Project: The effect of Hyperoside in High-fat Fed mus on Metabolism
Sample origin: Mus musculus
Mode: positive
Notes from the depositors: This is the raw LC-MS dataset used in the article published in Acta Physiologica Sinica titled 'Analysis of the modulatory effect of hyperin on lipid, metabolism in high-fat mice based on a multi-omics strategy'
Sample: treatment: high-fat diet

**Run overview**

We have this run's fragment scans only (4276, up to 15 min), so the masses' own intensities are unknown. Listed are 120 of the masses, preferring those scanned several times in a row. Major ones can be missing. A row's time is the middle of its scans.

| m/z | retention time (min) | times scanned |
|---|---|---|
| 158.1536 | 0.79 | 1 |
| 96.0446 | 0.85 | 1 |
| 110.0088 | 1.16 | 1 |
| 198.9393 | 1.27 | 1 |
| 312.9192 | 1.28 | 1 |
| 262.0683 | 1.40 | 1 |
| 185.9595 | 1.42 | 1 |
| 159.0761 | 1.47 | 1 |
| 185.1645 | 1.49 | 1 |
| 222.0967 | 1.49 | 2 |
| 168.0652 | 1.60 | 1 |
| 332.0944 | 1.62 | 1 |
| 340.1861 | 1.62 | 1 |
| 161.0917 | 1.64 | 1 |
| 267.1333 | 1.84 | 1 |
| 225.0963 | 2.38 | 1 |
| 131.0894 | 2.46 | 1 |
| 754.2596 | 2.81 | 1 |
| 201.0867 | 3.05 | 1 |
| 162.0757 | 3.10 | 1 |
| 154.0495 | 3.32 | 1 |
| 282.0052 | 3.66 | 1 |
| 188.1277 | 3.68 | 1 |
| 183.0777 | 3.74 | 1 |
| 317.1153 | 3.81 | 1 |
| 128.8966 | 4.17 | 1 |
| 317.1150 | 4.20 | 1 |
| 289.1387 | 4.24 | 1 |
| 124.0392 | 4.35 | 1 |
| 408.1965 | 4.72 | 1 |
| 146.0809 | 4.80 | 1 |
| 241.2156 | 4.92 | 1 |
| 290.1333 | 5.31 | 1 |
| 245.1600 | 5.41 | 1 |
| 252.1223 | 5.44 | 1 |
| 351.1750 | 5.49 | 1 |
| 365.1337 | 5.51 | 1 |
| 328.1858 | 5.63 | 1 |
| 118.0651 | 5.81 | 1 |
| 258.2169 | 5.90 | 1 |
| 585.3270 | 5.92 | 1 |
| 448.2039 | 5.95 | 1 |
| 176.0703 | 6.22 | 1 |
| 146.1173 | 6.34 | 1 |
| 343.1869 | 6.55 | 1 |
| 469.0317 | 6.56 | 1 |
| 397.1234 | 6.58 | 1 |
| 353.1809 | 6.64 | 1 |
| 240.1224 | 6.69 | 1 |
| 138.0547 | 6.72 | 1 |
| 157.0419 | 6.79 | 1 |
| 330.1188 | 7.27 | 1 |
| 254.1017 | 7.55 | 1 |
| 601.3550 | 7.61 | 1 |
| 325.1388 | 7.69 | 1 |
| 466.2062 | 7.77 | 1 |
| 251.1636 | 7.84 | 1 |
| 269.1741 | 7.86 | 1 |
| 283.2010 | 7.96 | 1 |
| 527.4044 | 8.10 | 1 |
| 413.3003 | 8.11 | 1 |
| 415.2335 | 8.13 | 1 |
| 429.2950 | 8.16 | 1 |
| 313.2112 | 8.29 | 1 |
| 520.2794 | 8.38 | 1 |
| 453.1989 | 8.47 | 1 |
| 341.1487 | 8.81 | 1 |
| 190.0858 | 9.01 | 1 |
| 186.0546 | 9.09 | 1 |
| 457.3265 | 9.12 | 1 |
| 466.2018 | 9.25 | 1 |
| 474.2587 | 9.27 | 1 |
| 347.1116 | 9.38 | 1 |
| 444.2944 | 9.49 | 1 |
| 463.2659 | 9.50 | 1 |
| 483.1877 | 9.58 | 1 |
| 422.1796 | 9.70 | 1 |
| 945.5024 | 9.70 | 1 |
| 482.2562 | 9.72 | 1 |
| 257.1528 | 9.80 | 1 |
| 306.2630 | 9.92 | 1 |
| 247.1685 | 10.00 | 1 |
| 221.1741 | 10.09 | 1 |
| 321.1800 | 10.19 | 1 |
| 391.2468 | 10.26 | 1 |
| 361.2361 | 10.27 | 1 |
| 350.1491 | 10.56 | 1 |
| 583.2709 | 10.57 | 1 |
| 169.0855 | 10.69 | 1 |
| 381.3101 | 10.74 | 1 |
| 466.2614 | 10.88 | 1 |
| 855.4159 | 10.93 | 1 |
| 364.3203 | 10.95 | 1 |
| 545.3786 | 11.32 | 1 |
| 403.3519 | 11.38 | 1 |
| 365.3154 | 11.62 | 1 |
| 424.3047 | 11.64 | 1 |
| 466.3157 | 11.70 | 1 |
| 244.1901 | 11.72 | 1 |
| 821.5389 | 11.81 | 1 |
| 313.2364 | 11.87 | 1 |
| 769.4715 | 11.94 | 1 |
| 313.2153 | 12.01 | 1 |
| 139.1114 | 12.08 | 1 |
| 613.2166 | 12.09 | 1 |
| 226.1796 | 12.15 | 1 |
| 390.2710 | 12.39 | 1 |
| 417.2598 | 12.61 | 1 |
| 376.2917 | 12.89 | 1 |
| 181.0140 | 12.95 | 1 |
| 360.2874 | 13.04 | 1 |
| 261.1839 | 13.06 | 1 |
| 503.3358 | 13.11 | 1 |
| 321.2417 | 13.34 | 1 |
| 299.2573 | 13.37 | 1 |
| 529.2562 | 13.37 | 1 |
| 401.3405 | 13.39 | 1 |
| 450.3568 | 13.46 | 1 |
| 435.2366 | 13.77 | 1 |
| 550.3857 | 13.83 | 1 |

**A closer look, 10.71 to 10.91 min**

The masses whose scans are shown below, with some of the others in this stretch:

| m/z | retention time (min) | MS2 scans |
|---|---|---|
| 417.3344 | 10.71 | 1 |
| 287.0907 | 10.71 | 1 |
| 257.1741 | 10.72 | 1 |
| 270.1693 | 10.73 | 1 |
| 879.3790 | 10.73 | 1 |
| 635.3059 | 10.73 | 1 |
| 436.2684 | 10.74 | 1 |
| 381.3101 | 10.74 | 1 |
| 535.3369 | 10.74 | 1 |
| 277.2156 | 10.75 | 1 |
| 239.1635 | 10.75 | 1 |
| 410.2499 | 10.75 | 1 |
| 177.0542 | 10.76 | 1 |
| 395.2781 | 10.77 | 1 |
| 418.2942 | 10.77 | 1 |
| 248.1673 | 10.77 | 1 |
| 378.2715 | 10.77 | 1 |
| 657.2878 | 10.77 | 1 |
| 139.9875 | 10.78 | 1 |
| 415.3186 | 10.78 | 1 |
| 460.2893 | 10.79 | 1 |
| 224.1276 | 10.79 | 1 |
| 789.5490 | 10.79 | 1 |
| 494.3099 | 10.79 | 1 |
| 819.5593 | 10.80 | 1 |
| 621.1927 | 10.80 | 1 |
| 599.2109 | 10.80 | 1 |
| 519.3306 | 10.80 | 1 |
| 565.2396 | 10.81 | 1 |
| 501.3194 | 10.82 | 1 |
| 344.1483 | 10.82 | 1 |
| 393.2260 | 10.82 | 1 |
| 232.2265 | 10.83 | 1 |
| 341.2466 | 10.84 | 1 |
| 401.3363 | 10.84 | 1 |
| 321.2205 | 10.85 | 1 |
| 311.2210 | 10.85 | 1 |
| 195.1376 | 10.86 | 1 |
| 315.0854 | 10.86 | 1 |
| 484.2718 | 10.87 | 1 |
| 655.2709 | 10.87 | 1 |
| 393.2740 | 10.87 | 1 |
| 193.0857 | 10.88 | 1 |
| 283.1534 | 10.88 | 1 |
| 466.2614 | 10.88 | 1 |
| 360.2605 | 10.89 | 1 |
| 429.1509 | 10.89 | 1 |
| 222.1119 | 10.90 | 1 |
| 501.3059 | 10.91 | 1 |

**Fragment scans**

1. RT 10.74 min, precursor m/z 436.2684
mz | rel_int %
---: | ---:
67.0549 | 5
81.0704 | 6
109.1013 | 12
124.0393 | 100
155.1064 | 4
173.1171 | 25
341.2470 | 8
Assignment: Candidate ion formulas, none certain: C24H38NO6+, score 0.83. If C24H38NO6+: fragments: 341.2470 C23H33O2+, 173.1171 C9H17O3+, 109.1013 C8H13+, 81.0704 C6H9+, 67.0549 C5H7+.

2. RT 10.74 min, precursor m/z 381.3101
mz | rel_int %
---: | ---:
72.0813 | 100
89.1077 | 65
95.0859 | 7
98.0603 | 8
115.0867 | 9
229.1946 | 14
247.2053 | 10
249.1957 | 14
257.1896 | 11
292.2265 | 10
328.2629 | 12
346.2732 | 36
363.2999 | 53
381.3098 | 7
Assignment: Ion C22H41N2O3+, likely [M+H]+ of C22H40N2O3; structure open.
Peaks: 72.0813 C4H10N+; 89.1077 C4H13N2+; 95.0859 C7H11+; 98.0603 C5H8NO+; 115.0867 C5H11N2O+; 247.2053 C17H27O+; 249.1957 C15H25N2O+; 292.2265 C18H30NO2+ (C4H11NO lost); 328.2629 C22H34NO+ (2 H2O + NH3 lost); 346.2732 C22H36NO2+ (H2O + NH3 lost); 363.2999 C22H39N2O2+ (H2O lost); 381.3098 C22H41N2O3+ precursor
Chance of each structure for C22H40N2O3 [M+H]+: CCCCCC(O)C=CC1CCC(=O)C1CCCCC(=O)NCCCCN (in silico), p=11%; none of these, p=89%

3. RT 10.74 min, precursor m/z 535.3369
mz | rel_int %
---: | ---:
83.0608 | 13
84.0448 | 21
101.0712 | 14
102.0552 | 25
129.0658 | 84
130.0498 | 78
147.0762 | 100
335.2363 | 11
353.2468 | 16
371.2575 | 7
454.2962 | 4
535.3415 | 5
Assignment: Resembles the [M+H]+ spectrum of Gln-aMCA (CC(CCC(=O)NC(CCC(N)=O)C(=O)O)C1CCC2C3C(O)C(O)C4CC(O)CCC4(C)C3CCC12C, m/z 537.3534); the precursor differs by -H2. So [M+H]+ of C29H46N2O7. Most simply two fewer hydrogens (one more ring or double bond), position undetermined. The formula is firmer than the structure.
Peaks: 83.0608 C4H7N2+; 84.0448 C4H6NO+; 101.0712 C4H9N2O+; 102.0552 C4H8NO2+; 129.0658 C5H9N2O2+; 130.0498 C5H8NO3+; 147.0762 C5H11N2O3+; 353.2468 C24H33O2+; 535.3415 C29H47N2O7+ precursor

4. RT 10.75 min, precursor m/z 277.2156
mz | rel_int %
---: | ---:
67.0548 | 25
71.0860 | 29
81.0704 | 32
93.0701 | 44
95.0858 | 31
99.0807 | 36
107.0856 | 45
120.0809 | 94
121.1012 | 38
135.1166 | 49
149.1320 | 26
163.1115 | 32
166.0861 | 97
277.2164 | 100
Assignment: Low-mass fragments fit 163.1115 C11H15O+, 149.1320 C11H17+, 135.1166 C10H15+, 121.1012 C9H13+, 107.0856 C8H11+, 99.0807 C6H11O+, 95.0858 C7H11+, 93.0701 C7H9+.

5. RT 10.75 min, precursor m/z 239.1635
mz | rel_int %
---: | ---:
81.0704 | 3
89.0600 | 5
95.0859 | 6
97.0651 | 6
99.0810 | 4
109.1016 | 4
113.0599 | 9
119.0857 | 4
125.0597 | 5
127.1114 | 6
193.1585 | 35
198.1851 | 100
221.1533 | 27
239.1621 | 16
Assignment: Composition C14H23O3+; not identified further. Much of the strong signal is not assigned to this ion.

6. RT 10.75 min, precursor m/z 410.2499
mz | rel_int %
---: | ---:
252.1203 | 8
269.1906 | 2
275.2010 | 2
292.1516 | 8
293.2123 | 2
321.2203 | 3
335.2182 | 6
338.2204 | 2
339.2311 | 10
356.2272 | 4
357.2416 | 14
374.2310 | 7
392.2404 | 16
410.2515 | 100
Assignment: Ion formula probably C20H37NNaO6+.
Peaks: 252.1203 C11H19NNaO4+; 269.1906 C19H25O+; 275.2010 C18H27O2+; 292.1516 C14H23NNaO4+; 335.2182 C18H32NaO4+ (C2H5NO2 lost); 392.2404 C20H35NNaO5+ (H2O lost); 410.2515 C20H37NNaO6+ precursor

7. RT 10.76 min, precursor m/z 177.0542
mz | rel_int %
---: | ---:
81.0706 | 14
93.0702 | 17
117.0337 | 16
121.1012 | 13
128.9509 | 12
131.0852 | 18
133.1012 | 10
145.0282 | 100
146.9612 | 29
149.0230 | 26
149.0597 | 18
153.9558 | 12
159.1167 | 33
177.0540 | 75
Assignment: Ion C10H9O3+, likely [M+H]+ of C10H8O3; structure open.
Peaks: 93.0702 C7H9+ (C3O3 lost); 117.0337 C8H5O+ (C2H4O2 lost); 145.0282 C9H5O2+ (CH4O lost); 149.0230 C8H5O3+ (C2H4 lost); 149.0597 C9H9O2+ (CO lost); 177.0540 C10H9O3+ precursor

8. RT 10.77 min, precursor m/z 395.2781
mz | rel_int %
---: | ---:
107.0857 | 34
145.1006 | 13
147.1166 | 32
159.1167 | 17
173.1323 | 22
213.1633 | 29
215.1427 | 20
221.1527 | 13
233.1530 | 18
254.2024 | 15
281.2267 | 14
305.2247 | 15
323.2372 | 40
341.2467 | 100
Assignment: Composition C23H39O5+; not identified further. Class: Steroids and steroid derivatives.
Peaks: 107.0857 C8H11+; 145.1006 C11H13+; 147.1166 C11H15+; 159.1167 C12H15+; 173.1323 C13H17+; 213.1633 C16H21+; 215.1427 C15H19O+; 221.1527 C14H21O2+; 233.1530 C15H21O2+; 281.2267 C21H29+; 323.2372 C23H31O+; 341.2467 C23H33O2+ (3 H2O lost)

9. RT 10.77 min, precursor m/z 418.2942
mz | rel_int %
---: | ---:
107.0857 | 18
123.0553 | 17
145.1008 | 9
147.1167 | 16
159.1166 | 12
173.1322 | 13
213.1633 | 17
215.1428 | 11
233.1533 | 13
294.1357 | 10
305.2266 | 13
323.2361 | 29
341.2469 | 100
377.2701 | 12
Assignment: Composition C25H40NO4+; not identified further. Class: Steroids and steroid derivatives.
Peaks: 107.0857 C8H11+; 145.1008 C11H13+; 147.1167 C11H15+; 159.1166 C12H15+; 173.1322 C13H17+; 213.1633 C16H21+; 215.1428 C15H19O+; 233.1533 C15H21O2+; 305.2266 C23H29+; 323.2361 C23H31O+; 341.2469 C23H33O2+ (C2H7NO2 lost)

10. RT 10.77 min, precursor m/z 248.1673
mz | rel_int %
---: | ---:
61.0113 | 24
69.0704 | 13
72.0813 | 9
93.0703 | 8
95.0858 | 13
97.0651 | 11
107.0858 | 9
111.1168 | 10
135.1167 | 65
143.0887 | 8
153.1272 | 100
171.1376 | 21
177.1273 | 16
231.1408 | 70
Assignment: Composition C12H26NO2S+; not identified further.
Peaks: 61.0113 C2H5S+; 69.0704 C5H9+; 72.0813 C4H10N+; 93.0703 C7H9+; 95.0858 C7H11+; 97.0651 C6H9O+; 107.0858 C8H11+; 111.1168 C8H15+; 135.1167 C10H15+; 143.0887 C8H15S+; 153.1272 C10H17O+; 171.1376 C10H19O2+ (C2H7NS lost); 231.1408 C12H23O2S+ (NH3 lost)

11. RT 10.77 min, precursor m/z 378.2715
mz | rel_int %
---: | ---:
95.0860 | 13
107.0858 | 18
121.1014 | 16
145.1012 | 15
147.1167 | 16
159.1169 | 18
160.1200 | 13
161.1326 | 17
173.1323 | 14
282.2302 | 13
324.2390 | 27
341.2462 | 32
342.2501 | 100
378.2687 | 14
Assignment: Precursor loses 2 H2O to 342.2501. Low-mass fragments fit 173.1323 C13H17+, 161.1326 C12H17+, 159.1169 C12H15+, 147.1167 C11H15+, 145.1012 C11H13+, 121.1014 C9H13+, 107.0858 C8H11+, 95.0860 C7H11+.

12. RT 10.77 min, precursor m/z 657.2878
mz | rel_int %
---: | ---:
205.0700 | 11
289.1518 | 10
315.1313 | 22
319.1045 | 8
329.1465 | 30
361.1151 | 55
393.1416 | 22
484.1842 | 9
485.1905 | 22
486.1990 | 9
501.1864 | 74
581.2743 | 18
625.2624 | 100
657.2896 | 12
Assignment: Ion C34H42N4NaO8+, likely [M+Na]+ of C34H42N4O8; structure open. Class: Tetrapyrroles and derivatives.
Peaks: 289.1518 C14H22N2NaO3+; 315.1313 C15H20N2NaO4+; 329.1465 C16H22N2NaO4+; 484.1842 C26H27N3NaO5+; 486.1990 C26H29N3NaO5+; 501.1864 C26H28N3NaO6+•; 625.2624 C33H38N4NaO7+ (CH4O lost); 657.2896 C34H42N4NaO8+ precursor

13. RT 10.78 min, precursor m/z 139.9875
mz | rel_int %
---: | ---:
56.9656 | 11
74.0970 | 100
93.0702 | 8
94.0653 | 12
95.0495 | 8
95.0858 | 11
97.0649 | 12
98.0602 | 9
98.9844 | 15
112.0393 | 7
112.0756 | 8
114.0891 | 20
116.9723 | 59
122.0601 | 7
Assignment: Unknown.

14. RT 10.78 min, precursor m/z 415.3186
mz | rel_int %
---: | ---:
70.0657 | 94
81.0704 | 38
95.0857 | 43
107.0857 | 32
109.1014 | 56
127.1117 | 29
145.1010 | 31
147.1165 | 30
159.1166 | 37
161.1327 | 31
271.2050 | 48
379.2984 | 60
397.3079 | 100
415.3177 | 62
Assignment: Precursor loses H2O to 397.3079, 2 H2O to 379.2984. Low-mass fragments fit 161.1327 C12H17+, 159.1166 C12H15+, 147.1165 C11H15+, 145.1010 C11H13+, 127.1117 C8H15O+, 109.1014 C8H13+, 107.0857 C8H11+, 95.0857 C7H11+.

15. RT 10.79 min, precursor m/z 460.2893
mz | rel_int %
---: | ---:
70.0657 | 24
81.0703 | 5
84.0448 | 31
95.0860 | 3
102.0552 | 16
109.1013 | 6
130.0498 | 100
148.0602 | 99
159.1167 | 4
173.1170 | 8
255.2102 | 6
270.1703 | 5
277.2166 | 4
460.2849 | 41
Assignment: Ion C23H42NO8+, likely [M+H]+ of C23H41NO8; structure open. Class: Carboxylic acids and derivatives.
Peaks: 70.0657 C4H8N+; 81.0703 C6H9+; 84.0448 C4H6NO+; 102.0552 C4H8NO2+; 109.1013 C8H13+; 130.0498 C5H8NO3+; 148.0602 C5H10NO4+; 173.1170 C9H17O3+; 270.1703 C14H24NO4+; 277.2166 C18H29O2+

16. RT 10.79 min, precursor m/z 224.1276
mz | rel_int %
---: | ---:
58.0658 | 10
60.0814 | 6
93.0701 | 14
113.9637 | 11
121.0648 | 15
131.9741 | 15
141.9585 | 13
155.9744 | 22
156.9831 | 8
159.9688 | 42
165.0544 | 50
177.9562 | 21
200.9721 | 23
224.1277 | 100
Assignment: Ion formula probably C12H18NO3+.

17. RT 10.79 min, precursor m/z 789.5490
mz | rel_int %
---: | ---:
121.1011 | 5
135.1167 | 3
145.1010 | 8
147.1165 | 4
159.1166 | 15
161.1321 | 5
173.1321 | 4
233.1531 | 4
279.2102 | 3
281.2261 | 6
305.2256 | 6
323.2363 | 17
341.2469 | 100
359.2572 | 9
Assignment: Composition C46H77O10+; not identified further. Class: Steroids and steroid derivatives.
Peaks: 121.1011 C9H13+; 145.1010 C11H13+; 159.1166 C12H15+; 161.1321 C12H17+; 281.2261 C21H29+; 305.2256 C23H29+; 323.2363 C23H31O+; 341.2469 C23H33O2+; 359.2572 C23H35O3+

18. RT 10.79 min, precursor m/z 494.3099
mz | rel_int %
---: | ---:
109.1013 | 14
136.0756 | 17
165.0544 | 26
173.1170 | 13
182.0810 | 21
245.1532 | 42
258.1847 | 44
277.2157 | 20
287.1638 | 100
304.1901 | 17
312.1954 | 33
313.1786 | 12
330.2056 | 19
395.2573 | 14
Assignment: Ion C27H44NO7+, likely [M+H]+ of C27H43NO7; structure open.
Peaks: 109.1013 C8H13+; 136.0756 C8H10NO+; 165.0544 C9H9O3+; 173.1170 C9H17O3+; 182.0810 C9H12NO3+; 245.1532 C16H21O2+; 258.1847 C17H24NO+; 277.2157 C18H29O2+; 287.1638 C18H23O3+; 304.1901 C18H26NO3+; 330.2056 C20H28NO3+; 395.2573 C26H35O3+

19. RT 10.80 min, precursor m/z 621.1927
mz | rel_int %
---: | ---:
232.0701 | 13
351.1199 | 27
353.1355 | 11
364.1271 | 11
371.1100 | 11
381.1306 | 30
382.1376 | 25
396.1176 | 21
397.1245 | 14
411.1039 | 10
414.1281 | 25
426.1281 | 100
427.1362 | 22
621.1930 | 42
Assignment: Ion C31H34NaO12+, likely [M+Na]+ of C31H34O12; structure open.
Peaks: 232.0701 C11H13NaO4+•; 351.1199 C19H20NaO5+; 353.1355 C19H22NaO5+; 364.1271 C20H21NaO5+•; 371.1100 C18H20NaO7+; 381.1306 C20H22NaO6+; 382.1376 C20H23NaO6+•; 396.1176 C20H21NaO7+•; 411.1039 C20H20NaO8+; 414.1281 C20H23NaO8+•; 426.1281 C21H23NaO8+•; 427.1362 C21H24NaO8+; 621.1930 C31H34NaO12+ precursor

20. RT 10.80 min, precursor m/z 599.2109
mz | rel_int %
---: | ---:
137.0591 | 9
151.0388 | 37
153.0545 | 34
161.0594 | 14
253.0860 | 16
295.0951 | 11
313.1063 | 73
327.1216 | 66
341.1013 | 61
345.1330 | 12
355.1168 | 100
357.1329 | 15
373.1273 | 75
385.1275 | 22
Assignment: Comes out with scan 19, and the two masses fit one molecule, C31H34O12, as [M+Na]+ there and [M+H]+ here. The ion is then C31H35O12+.
Peaks: 137.0591 C8H9O2+; 151.0388 C8H7O3+; 153.0545 C8H9O3+; 161.0594 C10H9O2+; 253.0860 C16H13O3+; 313.1063 C18H17O5+; 341.1013 C19H17O6+; 345.1330 C19H21O6+; 355.1168 C20H19O6+; 357.1329 C20H21O6+; 373.1273 C20H21O7+; 385.1275 C21H21O7+

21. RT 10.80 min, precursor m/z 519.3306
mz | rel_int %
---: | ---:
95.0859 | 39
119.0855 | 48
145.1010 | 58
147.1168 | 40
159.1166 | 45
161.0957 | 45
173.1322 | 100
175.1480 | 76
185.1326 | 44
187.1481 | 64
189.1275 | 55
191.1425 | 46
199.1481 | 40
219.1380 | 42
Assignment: Low-mass fragments fit 173.1322 C13H17+, 161.0957 C11H13O+, 159.1166 C12H15+, 147.1168 C11H15+, 145.1010 C11H13+, 119.0855 C9H11+, 95.0859 C7H11+.

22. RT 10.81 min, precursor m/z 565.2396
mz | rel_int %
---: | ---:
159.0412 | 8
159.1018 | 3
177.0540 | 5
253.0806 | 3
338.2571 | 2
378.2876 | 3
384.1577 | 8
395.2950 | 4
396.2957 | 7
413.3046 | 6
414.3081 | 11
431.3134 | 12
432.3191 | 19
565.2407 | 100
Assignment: Low-mass fragments fit 159.1018 C8H15O3+.

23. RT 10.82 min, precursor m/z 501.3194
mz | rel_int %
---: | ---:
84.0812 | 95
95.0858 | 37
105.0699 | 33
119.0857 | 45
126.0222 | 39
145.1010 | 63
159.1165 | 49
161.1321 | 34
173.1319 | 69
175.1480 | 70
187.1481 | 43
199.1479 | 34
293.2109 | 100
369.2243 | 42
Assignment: Low-mass fragments fit 161.1321 C12H17+, 159.1165 C12H15+, 145.1010 C11H13+, 119.0857 C9H11+, 105.0699 C8H9+, 95.0858 C7H11+, 84.0812 C5H10N+. Often a marker: 84.0812 (lysine or pipecolate immonium); isomers are possible.

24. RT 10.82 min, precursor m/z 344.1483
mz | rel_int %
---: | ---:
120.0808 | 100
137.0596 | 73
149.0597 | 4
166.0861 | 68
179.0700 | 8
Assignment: Ion C19H22NO5+, likely [M+H]+ of C19H21NO5; structure open.
Peaks: 120.0808 C8H10N+; 137.0596 C8H9O2+; 166.0861 C9H12NO2+; 179.0700 C10H11O3+

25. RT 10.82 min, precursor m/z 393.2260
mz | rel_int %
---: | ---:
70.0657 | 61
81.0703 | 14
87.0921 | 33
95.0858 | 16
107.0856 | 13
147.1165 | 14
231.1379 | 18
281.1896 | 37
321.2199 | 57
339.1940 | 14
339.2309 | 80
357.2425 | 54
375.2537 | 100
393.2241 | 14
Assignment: Precursor loses 3 H2O to 339.1940. Low-mass fragments fit 147.1165 C11H15+, 107.0856 C8H11+, 95.0858 C7H11+, 87.0921 C4H11N2+, 81.0703 C6H9+.

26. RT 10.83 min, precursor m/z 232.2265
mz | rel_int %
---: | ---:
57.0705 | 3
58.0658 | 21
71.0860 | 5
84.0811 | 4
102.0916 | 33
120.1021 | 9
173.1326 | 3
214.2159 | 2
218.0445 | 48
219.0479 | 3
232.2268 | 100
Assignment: Composition C13H30NO2+; not identified further.
Peaks: 57.0705 C4H9+; 58.0658 C3H8N+; 71.0860 C5H11+; 84.0811 C5H10N+; 102.0916 C5H12NO+; 120.1021 C5H14NO2+; 232.2268 C13H30NO2+ precursor

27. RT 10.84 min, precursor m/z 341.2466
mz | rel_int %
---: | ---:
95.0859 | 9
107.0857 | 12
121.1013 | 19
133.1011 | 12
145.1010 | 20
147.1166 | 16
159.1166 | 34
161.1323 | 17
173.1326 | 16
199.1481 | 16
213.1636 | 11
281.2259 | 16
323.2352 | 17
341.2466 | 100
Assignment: Composition C23H33O2+; not identified further. Class: Steroids and steroid derivatives. May be an in-source fragment.
Peaks: 95.0859 C7H11+; 107.0857 C8H11+; 121.1013 C9H13+; 133.1011 C10H13+; 145.1010 C11H13+; 147.1166 C11H15+; 159.1166 C12H15+; 161.1323 C12H17+; 173.1326 C13H17+; 199.1481 C15H19+; 213.1636 C16H21+; 281.2259 C21H29+ (C2H4O2 lost); 341.2466 C23H33O2+ precursor

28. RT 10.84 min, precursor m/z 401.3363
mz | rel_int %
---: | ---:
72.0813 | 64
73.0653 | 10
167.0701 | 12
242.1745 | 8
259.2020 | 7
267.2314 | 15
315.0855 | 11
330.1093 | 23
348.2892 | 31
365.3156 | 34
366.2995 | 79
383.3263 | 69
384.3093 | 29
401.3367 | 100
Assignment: Ion C22H45N2O4+, likely [M+H]+ of C22H44N2O4; structure open.
Peaks: 72.0813 C4H10N+; 73.0653 C4H9O+; 167.0701 C9H11O3+; 242.1745 C13H24NO3+; 259.2020 C13H27N2O3+; 267.2314 C17H31O2+; 348.2892 C22H38NO2+ (2 H2O + NH3 lost); 365.3156 C22H41N2O2+ (2 H2O lost); 366.2995 C22H40NO3+ (H2O + NH3 lost); 383.3263 C22H43N2O3+ (H2O lost); 401.3367 C22H45N2O4+ precursor

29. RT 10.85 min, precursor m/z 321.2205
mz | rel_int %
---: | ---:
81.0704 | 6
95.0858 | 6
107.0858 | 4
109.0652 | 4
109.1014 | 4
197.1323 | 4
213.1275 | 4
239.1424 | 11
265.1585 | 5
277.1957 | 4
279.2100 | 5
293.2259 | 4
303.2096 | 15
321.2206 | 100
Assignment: Ion formula probably C23H29O+.
Peaks: 81.0704 C6H9+; 95.0858 C7H11+; 107.0858 C8H11+; 109.0652 C7H9O+; 109.1014 C8H13+; 197.1323 C15H17+; 213.1275 C15H17O+; 239.1424 C17H19O+ (C6H10 lost); 265.1585 C19H21O+ (C4H8 lost); 277.1957 C21H25+ (C2H4O lost); 279.2100 C21H27+ (C2H2O lost); 293.2259 C22H29+ (CO lost); 321.2206 C23H29O+ precursor

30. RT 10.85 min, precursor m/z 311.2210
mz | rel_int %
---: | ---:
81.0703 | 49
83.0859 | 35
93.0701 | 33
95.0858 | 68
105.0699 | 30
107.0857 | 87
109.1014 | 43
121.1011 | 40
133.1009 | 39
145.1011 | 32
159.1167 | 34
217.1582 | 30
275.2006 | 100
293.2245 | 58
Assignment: Composition C18H31O4+; not identified further. Class: Fatty Acyls.
Peaks: 81.0703 C6H9+; 83.0859 C6H11+; 93.0701 C7H9+; 95.0858 C7H11+; 105.0699 C8H9+; 107.0857 C8H11+; 109.1014 C8H13+; 121.1011 C9H13+; 133.1009 C10H13+; 145.1011 C11H13+; 159.1167 C12H15+; 217.1582 C15H21O+; 275.2006 C18H27O2+ (2 H2O lost)

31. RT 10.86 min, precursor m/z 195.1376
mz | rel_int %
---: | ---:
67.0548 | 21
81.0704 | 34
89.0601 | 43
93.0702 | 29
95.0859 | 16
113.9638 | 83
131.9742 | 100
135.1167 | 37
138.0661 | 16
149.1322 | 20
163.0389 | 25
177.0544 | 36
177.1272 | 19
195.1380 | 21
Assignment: Composition C12H19O2+; not identified further.

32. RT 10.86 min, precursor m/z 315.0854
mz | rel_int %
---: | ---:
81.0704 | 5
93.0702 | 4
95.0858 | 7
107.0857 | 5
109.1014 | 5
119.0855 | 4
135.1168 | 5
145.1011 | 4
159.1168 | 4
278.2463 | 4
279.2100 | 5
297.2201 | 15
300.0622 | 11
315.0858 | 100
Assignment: Ion formula probably C17H15O6+.

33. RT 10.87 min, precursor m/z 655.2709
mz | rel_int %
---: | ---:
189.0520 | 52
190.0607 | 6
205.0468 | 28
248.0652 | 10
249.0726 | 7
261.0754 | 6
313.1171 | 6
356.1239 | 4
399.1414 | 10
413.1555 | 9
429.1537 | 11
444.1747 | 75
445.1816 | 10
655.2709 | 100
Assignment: Ion C33H44NaO12+, likely [M+Na]+ of C33H44O12; structure open.
Peaks: 189.0520 C9H10NaO3+; 205.0468 C9H10NaO4+; 248.0652 C11H13NaO5+•; 249.0726 C11H14NaO5+; 261.0754 C14H13O5+; 399.1414 C20H24NaO7+; 429.1537 C23H25O8+; 444.1747 C22H29NaO8+•; 655.2709 C33H44NaO12+ precursor

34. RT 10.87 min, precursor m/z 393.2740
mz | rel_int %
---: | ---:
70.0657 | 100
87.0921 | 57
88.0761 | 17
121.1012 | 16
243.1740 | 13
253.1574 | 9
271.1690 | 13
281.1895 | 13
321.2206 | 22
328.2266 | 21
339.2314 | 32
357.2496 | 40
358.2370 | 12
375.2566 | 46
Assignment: Ion C22H37N2O4+, likely [M+H]+ of C22H36N2O4; structure open.
Peaks: 70.0657 C4H8N+; 87.0921 C4H11N2+; 88.0761 C4H10NO+; 121.1012 C9H13+; 243.1740 C17H23O+; 281.1895 C20H25O+; 328.2266 C21H30NO2+; 358.2370 C22H32NO3+ (H2O + NH3 lost)

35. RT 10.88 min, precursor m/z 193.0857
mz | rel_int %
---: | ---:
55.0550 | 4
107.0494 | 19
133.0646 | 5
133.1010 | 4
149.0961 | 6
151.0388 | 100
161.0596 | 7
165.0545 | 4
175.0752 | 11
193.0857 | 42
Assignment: Ion formula probably C11H13O3+. The call may need more than this one scan.
Peaks: 107.0494 C7H7O+ (C4H6O2 lost); 133.0646 C9H9O+ (C2H4O2 lost); 149.0961 C10H13O+ (CO2 lost); 151.0388 C8H7O3+ (C3H6 lost); 161.0596 C10H9O2+ (CH4O lost); 165.0545 C9H9O3+ (C2H4 lost); 175.0752 C11H11O2+ (H2O lost); 193.0857 C11H13O3+ precursor

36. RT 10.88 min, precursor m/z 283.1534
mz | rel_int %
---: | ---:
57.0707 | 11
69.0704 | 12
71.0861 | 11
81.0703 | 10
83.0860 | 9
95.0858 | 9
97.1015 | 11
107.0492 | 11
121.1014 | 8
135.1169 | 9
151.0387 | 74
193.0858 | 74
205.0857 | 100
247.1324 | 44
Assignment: Ion C15H23O5+, likely [M+H]+ of C15H22O5; structure open.
Peaks: 57.0707 C4H9+; 69.0704 C5H9+; 71.0861 C5H11+; 81.0703 C6H9+; 83.0860 C6H11+; 95.0858 C7H11+; 97.1015 C7H13+; 107.0492 C7H7O+; 121.1014 C9H13+; 135.1169 C10H15+; 151.0387 C8H7O3+; 193.0858 C11H13O3+ (C4H10O2 lost); 205.0857 C12H13O3+; 247.1324 C15H19O3+ (2 H2O lost)

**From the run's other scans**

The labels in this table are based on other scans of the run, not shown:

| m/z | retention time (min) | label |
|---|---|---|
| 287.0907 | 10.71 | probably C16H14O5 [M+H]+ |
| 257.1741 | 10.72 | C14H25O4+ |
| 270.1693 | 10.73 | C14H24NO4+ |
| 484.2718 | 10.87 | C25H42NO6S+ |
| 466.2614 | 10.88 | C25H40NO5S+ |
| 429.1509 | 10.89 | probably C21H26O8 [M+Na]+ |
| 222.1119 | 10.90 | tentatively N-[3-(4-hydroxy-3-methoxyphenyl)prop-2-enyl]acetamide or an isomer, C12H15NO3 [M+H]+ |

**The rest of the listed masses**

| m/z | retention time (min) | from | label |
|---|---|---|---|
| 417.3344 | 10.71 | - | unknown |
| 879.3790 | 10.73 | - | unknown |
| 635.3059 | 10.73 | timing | probably [M+H]+ of the molecule that gives 657.2878 (C34H42N4O8) |
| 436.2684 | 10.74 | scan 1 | unknown |
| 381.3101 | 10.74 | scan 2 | probably C22H40N2O3 [M+H]+ |
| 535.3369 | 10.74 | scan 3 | probably C29H46N2O7 [M+H]+ |
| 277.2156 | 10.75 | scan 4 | unknown |
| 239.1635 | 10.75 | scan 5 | probably C14H23O3+ (the spectrum may be mixed) |
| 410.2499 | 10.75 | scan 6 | tentatively C20H37NNaO6+ |
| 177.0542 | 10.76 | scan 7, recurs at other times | probably C10H8O3 [M+H]+ (perhaps background, or a peak's tail) |
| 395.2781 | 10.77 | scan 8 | C23H39O5+ |
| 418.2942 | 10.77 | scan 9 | C25H40NO4+ |
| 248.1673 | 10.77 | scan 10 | C12H26NO2S+ |
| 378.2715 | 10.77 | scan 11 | unknown |
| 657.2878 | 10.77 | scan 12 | probably C34H42N4O8 [M+Na]+ |
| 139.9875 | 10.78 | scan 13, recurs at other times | unknown (perhaps background, or a peak's tail) |
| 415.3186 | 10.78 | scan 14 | unknown |
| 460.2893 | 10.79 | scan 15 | probably C23H41NO8 [M+H]+ |
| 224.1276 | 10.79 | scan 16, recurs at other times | tentatively C12H18NO3+ (perhaps background, or a peak's tail) |
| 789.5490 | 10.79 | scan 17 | C46H77O10+ |
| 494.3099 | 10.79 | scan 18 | probably C27H43NO7 [M+H]+ |
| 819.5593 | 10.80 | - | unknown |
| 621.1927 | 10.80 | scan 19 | probably C31H34O12 [M+Na]+ |
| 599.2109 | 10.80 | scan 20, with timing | probably [M+H]+ of the molecule that gives 621.1927 (C31H34O12) |
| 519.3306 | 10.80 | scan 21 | unknown |
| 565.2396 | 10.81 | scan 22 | unknown |
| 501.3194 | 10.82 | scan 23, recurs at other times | unknown (perhaps background, or a peak's tail) |
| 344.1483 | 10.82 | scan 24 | probably C19H21NO5 [M+H]+ |
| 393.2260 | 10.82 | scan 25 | unknown |
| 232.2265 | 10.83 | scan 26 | C13H30NO2+ |
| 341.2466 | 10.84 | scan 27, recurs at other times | C23H33O2+ (perhaps background, or a peak's tail) |
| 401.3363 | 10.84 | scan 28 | probably C22H44N2O4 [M+H]+ |
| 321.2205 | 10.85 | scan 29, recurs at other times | tentatively C23H29O+ (perhaps background, or a peak's tail) |
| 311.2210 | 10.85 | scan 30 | C18H31O4+ |
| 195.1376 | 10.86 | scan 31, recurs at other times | probably C12H19O2+ (perhaps background, or a peak's tail) |
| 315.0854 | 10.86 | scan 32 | tentatively C17H15O6+ |
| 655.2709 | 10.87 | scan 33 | probably C33H44O12 [M+Na]+ |
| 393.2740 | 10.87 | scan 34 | probably C22H36N2O4 [M+H]+ |
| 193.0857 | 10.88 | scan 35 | tentatively C11H13O3+ |
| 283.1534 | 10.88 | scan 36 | probably C15H22O5 [M+H]+ |
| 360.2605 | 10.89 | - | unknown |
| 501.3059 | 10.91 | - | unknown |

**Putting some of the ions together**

- At 10.77 min, 2 masses probably come from one molecule, C34H42N4O8: 657.2878 [M+Na]+ and 635.3059 [M+H]+.
- At 10.80 min, 2 masses probably come from one molecule, C31H34O12: 621.1927 [M+Na]+ and 599.2109 [M+H]+.